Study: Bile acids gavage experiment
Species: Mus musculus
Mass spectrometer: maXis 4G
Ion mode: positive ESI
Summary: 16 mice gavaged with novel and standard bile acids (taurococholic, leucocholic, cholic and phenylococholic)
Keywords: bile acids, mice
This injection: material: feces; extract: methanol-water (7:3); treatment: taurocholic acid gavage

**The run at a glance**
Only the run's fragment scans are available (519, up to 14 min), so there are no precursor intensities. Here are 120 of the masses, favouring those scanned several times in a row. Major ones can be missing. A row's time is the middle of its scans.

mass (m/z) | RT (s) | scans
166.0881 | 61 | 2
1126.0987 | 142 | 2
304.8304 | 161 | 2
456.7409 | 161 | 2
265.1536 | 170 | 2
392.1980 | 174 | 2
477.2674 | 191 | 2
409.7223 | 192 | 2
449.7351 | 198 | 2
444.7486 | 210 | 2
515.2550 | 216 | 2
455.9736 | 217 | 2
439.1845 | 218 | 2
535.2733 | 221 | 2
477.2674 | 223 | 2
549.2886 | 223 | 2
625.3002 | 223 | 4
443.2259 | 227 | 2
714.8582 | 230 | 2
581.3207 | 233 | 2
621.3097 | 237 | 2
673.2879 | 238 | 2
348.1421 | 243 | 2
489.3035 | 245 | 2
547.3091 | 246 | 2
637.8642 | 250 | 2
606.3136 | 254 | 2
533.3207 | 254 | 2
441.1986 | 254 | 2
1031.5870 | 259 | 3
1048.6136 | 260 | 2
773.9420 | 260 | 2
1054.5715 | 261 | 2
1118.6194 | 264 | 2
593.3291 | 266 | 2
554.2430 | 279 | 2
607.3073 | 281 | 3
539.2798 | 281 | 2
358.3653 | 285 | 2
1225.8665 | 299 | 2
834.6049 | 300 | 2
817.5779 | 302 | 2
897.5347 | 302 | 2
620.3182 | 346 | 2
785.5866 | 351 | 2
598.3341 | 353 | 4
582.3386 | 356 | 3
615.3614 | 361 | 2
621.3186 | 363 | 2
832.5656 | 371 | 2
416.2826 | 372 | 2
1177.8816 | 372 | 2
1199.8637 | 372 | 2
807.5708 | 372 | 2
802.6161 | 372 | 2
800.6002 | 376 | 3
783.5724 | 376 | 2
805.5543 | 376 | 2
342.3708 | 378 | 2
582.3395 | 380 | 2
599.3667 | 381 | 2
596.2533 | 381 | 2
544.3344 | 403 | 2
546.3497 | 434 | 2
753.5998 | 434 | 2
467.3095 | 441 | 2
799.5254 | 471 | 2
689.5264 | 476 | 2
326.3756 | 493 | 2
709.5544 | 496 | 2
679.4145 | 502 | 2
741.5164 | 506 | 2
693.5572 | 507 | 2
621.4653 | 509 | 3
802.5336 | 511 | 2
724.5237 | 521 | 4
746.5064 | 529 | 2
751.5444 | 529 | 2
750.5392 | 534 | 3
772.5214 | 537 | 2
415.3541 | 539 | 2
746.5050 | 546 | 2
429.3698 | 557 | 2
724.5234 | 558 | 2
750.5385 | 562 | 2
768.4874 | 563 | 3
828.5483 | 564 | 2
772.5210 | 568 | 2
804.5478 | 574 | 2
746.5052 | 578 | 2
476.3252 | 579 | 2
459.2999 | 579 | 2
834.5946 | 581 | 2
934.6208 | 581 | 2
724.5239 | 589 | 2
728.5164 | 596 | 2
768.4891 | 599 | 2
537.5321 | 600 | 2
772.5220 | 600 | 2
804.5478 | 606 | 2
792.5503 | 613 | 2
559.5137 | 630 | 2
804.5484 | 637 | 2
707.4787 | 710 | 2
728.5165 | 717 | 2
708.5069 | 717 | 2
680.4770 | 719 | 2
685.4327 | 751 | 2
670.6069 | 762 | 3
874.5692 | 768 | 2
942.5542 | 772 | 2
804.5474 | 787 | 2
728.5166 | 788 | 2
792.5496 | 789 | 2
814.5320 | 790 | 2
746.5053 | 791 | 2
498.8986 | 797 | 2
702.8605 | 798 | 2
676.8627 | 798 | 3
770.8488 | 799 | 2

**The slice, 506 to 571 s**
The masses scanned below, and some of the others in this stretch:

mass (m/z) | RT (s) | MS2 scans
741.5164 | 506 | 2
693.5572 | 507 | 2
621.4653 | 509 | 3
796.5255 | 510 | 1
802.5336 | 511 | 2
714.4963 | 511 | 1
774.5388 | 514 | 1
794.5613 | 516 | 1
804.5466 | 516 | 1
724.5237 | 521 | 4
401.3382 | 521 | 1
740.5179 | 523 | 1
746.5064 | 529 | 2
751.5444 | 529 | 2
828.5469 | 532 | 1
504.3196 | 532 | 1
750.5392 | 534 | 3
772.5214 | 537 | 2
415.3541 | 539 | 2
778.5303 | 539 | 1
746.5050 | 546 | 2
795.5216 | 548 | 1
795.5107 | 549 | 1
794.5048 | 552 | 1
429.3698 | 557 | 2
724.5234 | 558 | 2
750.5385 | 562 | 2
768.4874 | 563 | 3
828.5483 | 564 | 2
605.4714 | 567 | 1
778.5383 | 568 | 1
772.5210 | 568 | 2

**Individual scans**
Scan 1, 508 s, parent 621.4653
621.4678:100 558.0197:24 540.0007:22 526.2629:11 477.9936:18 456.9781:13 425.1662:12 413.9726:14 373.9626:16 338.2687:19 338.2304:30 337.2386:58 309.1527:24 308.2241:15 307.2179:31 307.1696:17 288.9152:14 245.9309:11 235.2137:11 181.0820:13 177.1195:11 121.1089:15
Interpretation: Ion formula probably C35H66NaO7+. This scan alone may not settle the call. Much of the strong signal is not assigned to this ion.

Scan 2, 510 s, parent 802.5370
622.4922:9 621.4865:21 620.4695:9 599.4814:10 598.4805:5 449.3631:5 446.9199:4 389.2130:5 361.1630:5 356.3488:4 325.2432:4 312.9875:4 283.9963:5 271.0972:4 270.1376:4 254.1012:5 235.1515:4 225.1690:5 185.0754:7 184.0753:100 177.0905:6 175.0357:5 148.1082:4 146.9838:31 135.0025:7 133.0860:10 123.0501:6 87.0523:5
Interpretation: Ion formula probably C46H77NO8P+. This scan alone may not settle the call. (p = 0.85).
Peaks:
  146.9838: C4H4O4P+
  177.0905: C11H13O2+
  184.0753: C12H10NO+
  271.0972: C16H15O4+
  283.9963: C10H7NO7P+
  389.2130: C26H29O3+
  449.3631: C28H49O4+
  598.4805: C31H69NO7P+
  620.4695: C40H62NO4+

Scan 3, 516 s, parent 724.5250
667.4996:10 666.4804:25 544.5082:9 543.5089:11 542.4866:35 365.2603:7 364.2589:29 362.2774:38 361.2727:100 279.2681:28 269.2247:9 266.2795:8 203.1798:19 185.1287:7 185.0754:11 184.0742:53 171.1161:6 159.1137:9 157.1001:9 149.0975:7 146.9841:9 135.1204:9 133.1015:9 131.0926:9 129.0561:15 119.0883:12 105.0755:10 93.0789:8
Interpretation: The ion is C41H75NO7P+. (p = 0.94). Class: Glycerophospholipids.
Peaks:
  133.1015: C10H13+
  146.9841: C4H4O4P+
  184.0742: C5H15NO4P+
  203.1798: C15H23+
  279.2681: C19H35O+
  361.2727: C23H37O3+
  544.5082: C36H66NO2+

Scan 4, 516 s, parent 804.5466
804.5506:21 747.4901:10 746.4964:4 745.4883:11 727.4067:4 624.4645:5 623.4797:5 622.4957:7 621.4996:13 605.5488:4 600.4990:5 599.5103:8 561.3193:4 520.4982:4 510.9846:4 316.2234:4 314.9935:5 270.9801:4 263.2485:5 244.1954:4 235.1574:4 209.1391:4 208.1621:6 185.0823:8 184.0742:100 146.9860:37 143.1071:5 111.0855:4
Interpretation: Ion C46H79NO8P+, likely [M+H]+ of C46H78NO8P; structure open. (p = 0.91).
Peaks:
  143.1071: C8H15O2+
  184.0742: C5H15NO4P+
  600.4990: C38H66NO4+
  605.5488: C39H73O4+
  621.4996: C38H70O4P+
  622.4957: C37H69NO4P+
  623.4797: C37H68O5P+
  624.4645: C39H62NO5+
  804.5506: C46H79NO8P+ (precursor)

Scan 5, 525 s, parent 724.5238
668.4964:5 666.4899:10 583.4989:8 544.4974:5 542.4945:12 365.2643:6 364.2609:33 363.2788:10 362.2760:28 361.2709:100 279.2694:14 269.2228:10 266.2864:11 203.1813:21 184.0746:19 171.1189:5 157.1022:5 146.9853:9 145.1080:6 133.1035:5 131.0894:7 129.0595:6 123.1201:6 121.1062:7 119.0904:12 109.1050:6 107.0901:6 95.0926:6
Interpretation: The ion is C41H75NO7P+. This scan alone may not settle the call.

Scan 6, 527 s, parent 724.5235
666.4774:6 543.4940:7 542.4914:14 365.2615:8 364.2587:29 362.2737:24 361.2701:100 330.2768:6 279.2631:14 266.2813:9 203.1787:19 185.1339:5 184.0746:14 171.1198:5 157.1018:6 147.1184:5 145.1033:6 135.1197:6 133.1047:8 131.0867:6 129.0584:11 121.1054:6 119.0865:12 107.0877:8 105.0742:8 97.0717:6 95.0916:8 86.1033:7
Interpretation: The ion is C41H75NO7P+. This scan alone may not settle the call.

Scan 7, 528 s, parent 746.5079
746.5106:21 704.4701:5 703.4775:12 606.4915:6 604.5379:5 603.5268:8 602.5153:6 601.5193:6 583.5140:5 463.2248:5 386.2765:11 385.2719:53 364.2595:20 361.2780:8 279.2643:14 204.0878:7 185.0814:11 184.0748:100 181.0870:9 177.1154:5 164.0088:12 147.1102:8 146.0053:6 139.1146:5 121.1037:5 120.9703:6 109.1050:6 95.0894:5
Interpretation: Ion formula probably C43H73NO7P+.

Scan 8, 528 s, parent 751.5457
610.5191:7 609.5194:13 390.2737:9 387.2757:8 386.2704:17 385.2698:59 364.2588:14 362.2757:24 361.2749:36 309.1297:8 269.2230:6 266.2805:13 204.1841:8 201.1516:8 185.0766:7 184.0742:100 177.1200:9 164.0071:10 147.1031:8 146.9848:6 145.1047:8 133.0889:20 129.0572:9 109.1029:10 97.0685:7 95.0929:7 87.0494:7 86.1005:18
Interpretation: Ion formula probably C43H77NO7P+. The selected precursor is its M+1 isotope peak. (p = 0.53)

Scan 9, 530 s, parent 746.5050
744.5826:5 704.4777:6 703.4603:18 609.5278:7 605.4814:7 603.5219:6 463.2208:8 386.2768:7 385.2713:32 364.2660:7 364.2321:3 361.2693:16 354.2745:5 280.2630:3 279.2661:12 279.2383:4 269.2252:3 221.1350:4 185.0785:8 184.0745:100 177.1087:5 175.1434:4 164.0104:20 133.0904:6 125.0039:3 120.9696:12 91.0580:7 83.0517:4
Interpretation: Ion formula probably C43H73NO7P+. This scan alone may not settle the call. (p = 0.75).
Peaks:
  120.9696: C2H2O4P+
  164.0104: C4H7NO4P+
  184.0745: C5H15NO4P+
  364.2660: C25H34NO+
  385.2713: C18H42O6P+
  609.5278: C41H69O3+
  703.4603: C40H66NO7P+•

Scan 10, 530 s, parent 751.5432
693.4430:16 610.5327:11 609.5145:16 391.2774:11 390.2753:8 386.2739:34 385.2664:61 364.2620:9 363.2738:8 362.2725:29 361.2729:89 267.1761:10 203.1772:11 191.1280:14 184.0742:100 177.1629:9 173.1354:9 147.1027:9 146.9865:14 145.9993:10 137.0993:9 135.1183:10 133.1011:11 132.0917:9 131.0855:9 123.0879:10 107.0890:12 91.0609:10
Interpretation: The ion is C43H77NO7P+. The selected precursor is its M+1 isotope peak. (p = 0.90)

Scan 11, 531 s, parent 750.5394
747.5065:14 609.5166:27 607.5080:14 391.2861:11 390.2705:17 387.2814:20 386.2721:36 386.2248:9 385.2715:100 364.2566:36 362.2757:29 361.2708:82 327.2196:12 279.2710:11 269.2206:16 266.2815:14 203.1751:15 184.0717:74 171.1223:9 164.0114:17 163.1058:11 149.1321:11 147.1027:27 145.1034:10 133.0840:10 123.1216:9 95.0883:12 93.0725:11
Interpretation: The ion is C43H77NO7P+. (p = 0.95).
Peaks:
  147.1027: C7H15O3+
  149.1321: C11H17+
  164.0114: C4H7NO4P+
  327.2196: C21H29NO2+•
  385.2715: C18H42O6P+
  391.2861: C24H39O4+

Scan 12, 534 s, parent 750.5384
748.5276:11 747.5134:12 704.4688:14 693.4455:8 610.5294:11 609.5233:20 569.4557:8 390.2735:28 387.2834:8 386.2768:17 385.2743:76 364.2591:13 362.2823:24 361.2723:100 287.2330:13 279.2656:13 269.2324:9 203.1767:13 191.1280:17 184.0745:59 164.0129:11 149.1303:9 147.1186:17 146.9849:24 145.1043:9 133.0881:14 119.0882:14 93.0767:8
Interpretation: The ion is C43H77NO7P+. (p = 0.99).
Peaks:
  146.9849: C4H4O4P+
  184.0745: C5H15NO4P+
  191.1280: C9H19O4+
  361.2723: C23H37O3+
  362.2823: C19H41NO3P+
  385.2743: C25H37O3+

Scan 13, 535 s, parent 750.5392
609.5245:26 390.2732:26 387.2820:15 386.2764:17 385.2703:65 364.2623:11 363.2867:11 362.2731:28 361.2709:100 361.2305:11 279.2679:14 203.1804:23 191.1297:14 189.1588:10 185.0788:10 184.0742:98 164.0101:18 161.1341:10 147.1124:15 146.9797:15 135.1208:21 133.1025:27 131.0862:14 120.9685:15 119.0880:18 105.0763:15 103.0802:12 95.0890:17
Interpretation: The ion is C43H77NO7P+. (p = 0.99).
Peaks:
  120.9685: C2H2O4P+
  131.0862: C10H11+
  164.0101: C4H7NO4P+
  184.0742: C5H15NO4P+
  191.1297: C12H17NO+•
  203.1804: C15H23+
  279.2679: C19H35O+
  385.2703: C18H42O6P+
  609.5245: C41H69O3+

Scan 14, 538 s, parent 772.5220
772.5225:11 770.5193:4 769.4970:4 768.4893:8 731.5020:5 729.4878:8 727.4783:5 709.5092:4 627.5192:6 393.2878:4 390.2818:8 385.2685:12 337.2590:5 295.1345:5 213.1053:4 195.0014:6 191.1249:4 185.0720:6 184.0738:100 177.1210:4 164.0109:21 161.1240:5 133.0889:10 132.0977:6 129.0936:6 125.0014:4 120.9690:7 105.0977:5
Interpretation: The ion is C43H76NNaO7P+. This ion alone may not settle the call. (p = 0.93).
Peaks:
  120.9690: C2H2O4P+
  133.0889: C9H11N+•
  295.1345: C19H19O3+
  390.2818: C27H36NO+
  729.4878: C41H71NaO7P+

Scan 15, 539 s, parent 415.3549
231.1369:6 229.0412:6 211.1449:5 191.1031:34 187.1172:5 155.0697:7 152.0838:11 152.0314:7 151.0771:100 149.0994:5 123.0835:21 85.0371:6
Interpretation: Ion formula probably C28H47O2+. This scan alone may not settle the call. Much of the strong signal is not assigned to this ion.

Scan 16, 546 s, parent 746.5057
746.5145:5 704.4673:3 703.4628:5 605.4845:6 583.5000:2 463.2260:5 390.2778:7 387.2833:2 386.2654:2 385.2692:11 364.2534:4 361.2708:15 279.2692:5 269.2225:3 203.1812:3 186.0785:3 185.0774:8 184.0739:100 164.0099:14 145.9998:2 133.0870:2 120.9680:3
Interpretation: Ion formula probably C41H74NNaO7P+. (p = 0.59).
Peaks:
  279.2692: C19H35O+
  361.2708: C21H38NaO3+
  746.5145: C41H74NNaO7P+ (precursor)

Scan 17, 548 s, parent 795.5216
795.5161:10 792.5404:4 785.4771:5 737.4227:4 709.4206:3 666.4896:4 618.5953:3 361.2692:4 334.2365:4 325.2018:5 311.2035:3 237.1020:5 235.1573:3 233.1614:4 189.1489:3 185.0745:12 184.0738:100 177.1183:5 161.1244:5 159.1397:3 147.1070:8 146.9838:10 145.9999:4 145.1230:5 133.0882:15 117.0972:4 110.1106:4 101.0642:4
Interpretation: Ion formula probably C43H76N2O9P+. (p = 0.54).
Peaks:
  145.1230: C8H17O2+
  146.9838: C4H4O4P+
  184.0738: C5H15NO4P+
  237.1020: C15H13N2O+
  325.2018: C18H29O5+
  334.2365: C20H32NO3+

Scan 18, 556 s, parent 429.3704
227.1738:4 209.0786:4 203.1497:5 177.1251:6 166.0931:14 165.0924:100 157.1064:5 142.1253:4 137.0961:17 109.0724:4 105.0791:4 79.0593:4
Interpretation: Ion formula probably C29H49O2+. This scan alone may not settle the call.

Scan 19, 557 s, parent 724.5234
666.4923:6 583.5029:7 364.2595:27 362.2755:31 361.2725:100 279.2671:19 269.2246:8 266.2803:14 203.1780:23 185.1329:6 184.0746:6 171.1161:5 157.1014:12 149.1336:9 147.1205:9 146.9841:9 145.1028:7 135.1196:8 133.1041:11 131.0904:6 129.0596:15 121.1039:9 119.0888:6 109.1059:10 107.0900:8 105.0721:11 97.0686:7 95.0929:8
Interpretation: The ion is C41H75NO7P+. This scan alone may not settle the call. (p = 0.98).
Peaks:
  146.9841: C4H4O4P+
  149.1336: C11H17+
  157.1014: C12H13+
  171.1161: C13H15+
  184.0746: C5H15NO4P+
  185.1329: C14H17+
  279.2671: C19H35O+
  361.2725: C23H37O3+
  364.2595: C22H36O4+•

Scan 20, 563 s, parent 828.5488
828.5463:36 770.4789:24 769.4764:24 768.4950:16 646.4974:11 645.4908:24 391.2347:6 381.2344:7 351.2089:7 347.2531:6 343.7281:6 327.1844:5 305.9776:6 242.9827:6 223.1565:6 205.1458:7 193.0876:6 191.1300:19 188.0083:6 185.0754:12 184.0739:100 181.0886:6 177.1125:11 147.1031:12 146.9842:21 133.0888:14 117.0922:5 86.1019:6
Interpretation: Probably PC 40:9, C48H78NO8P, as [M+H]+. (p = 0.76).
Peaks:
  146.9842: C4H4O4P+
  184.0739: C5H15NO4P+
  191.1300: C12H17NO+•
  351.2089: C20H32O3P+
  645.4908: C43H65O4+
  768.4950: C45H71NO7P+
  770.4789: C44H69NO8P+
  828.5463: C48H79NO8P+ (precursor)

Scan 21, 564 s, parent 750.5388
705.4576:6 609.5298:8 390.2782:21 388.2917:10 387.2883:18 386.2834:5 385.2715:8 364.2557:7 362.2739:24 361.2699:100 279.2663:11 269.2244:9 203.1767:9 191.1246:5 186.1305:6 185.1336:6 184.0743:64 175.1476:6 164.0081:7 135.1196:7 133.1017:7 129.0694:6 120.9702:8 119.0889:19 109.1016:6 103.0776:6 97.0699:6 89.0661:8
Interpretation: The ion is C43H77NO7P+.

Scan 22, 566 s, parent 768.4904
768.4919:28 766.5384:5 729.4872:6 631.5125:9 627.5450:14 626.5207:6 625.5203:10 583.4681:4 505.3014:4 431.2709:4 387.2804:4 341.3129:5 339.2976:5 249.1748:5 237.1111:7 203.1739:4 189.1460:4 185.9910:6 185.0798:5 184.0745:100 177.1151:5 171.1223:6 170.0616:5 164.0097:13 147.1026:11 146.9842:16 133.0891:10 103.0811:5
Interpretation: A weak lead: PE 40:9, C45H72NO8P, [M+H-H2O]+. (p = 0.59).
Peaks:
  133.0891: C9H11N+•
  146.9842: C4H4O4P+
  147.1026: C7H15O3+
  184.0745: C5H15NO4P+
  431.2709: C26H40O3P+
  625.5203: C41H69O4+
  631.5125: C43H67O3+
  729.4872: C43H70O7P+
  768.4919: C45H71NO7P+ (precursor)

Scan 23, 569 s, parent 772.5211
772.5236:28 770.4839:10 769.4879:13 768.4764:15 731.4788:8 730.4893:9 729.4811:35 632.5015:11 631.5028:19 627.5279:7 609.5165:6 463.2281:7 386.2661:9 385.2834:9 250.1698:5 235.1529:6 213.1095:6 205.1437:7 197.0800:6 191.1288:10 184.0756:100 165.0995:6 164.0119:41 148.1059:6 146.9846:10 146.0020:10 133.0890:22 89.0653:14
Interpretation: The ion is C43H76NNaO7P+. (p = 0.95). Class: Glycerophospholipids. This ion alone may not settle the call.
Peaks:
  133.0890: C9H11N+•
  146.9846: C4H4O4P+
  184.0756: C12H10NO+
  191.1288: C9H19O4+
  205.1437: C10H21O4+
  213.1095: C9H18NaO4+
  385.2834: C20H43NaO3P+
  729.4811: C41H71NaO7P+
  772.5236: C43H76NNaO7P+ (precursor)

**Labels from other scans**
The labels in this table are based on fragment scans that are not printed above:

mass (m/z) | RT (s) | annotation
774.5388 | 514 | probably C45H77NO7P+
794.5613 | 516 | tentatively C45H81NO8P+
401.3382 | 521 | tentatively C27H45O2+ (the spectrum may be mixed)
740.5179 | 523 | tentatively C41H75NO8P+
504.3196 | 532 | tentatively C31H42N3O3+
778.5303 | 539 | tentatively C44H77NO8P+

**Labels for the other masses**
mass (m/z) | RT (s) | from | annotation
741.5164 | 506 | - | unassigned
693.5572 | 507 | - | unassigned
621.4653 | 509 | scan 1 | tentatively C35H66NaO7+ (the spectrum may be mixed)
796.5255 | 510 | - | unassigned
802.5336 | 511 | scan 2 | tentatively C46H77NO8P+
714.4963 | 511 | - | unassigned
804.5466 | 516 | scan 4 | probably C46H78NO8P [M+H]+
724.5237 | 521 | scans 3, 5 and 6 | C41H75NO7P+
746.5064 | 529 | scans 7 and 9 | tentatively C43H73NO7P+
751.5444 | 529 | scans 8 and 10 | perhaps an isotope peak of C43H77NO7P+
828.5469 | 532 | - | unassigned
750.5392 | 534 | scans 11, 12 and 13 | C43H77NO7P+
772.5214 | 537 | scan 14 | probably C43H76NNaO7P+
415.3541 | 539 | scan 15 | tentatively C28H47O2+ (the spectrum may be mixed)
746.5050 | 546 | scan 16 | tentatively C41H74NNaO7P+
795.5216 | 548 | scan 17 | tentatively C43H76N2O9P+
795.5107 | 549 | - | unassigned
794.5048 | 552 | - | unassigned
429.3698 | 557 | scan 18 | tentatively C29H49O2+
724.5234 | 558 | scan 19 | probably C41H75NO7P+
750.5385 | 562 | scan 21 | probably C43H77NO7P+
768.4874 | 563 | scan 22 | tentatively PE 40:9, C45H72NO8P [M+H-H2O]+
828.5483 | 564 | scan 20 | likely PC 40:9, C48H78NO8P [M+H]+
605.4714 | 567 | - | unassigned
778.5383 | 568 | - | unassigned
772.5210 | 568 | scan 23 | probably C43H76NNaO7P+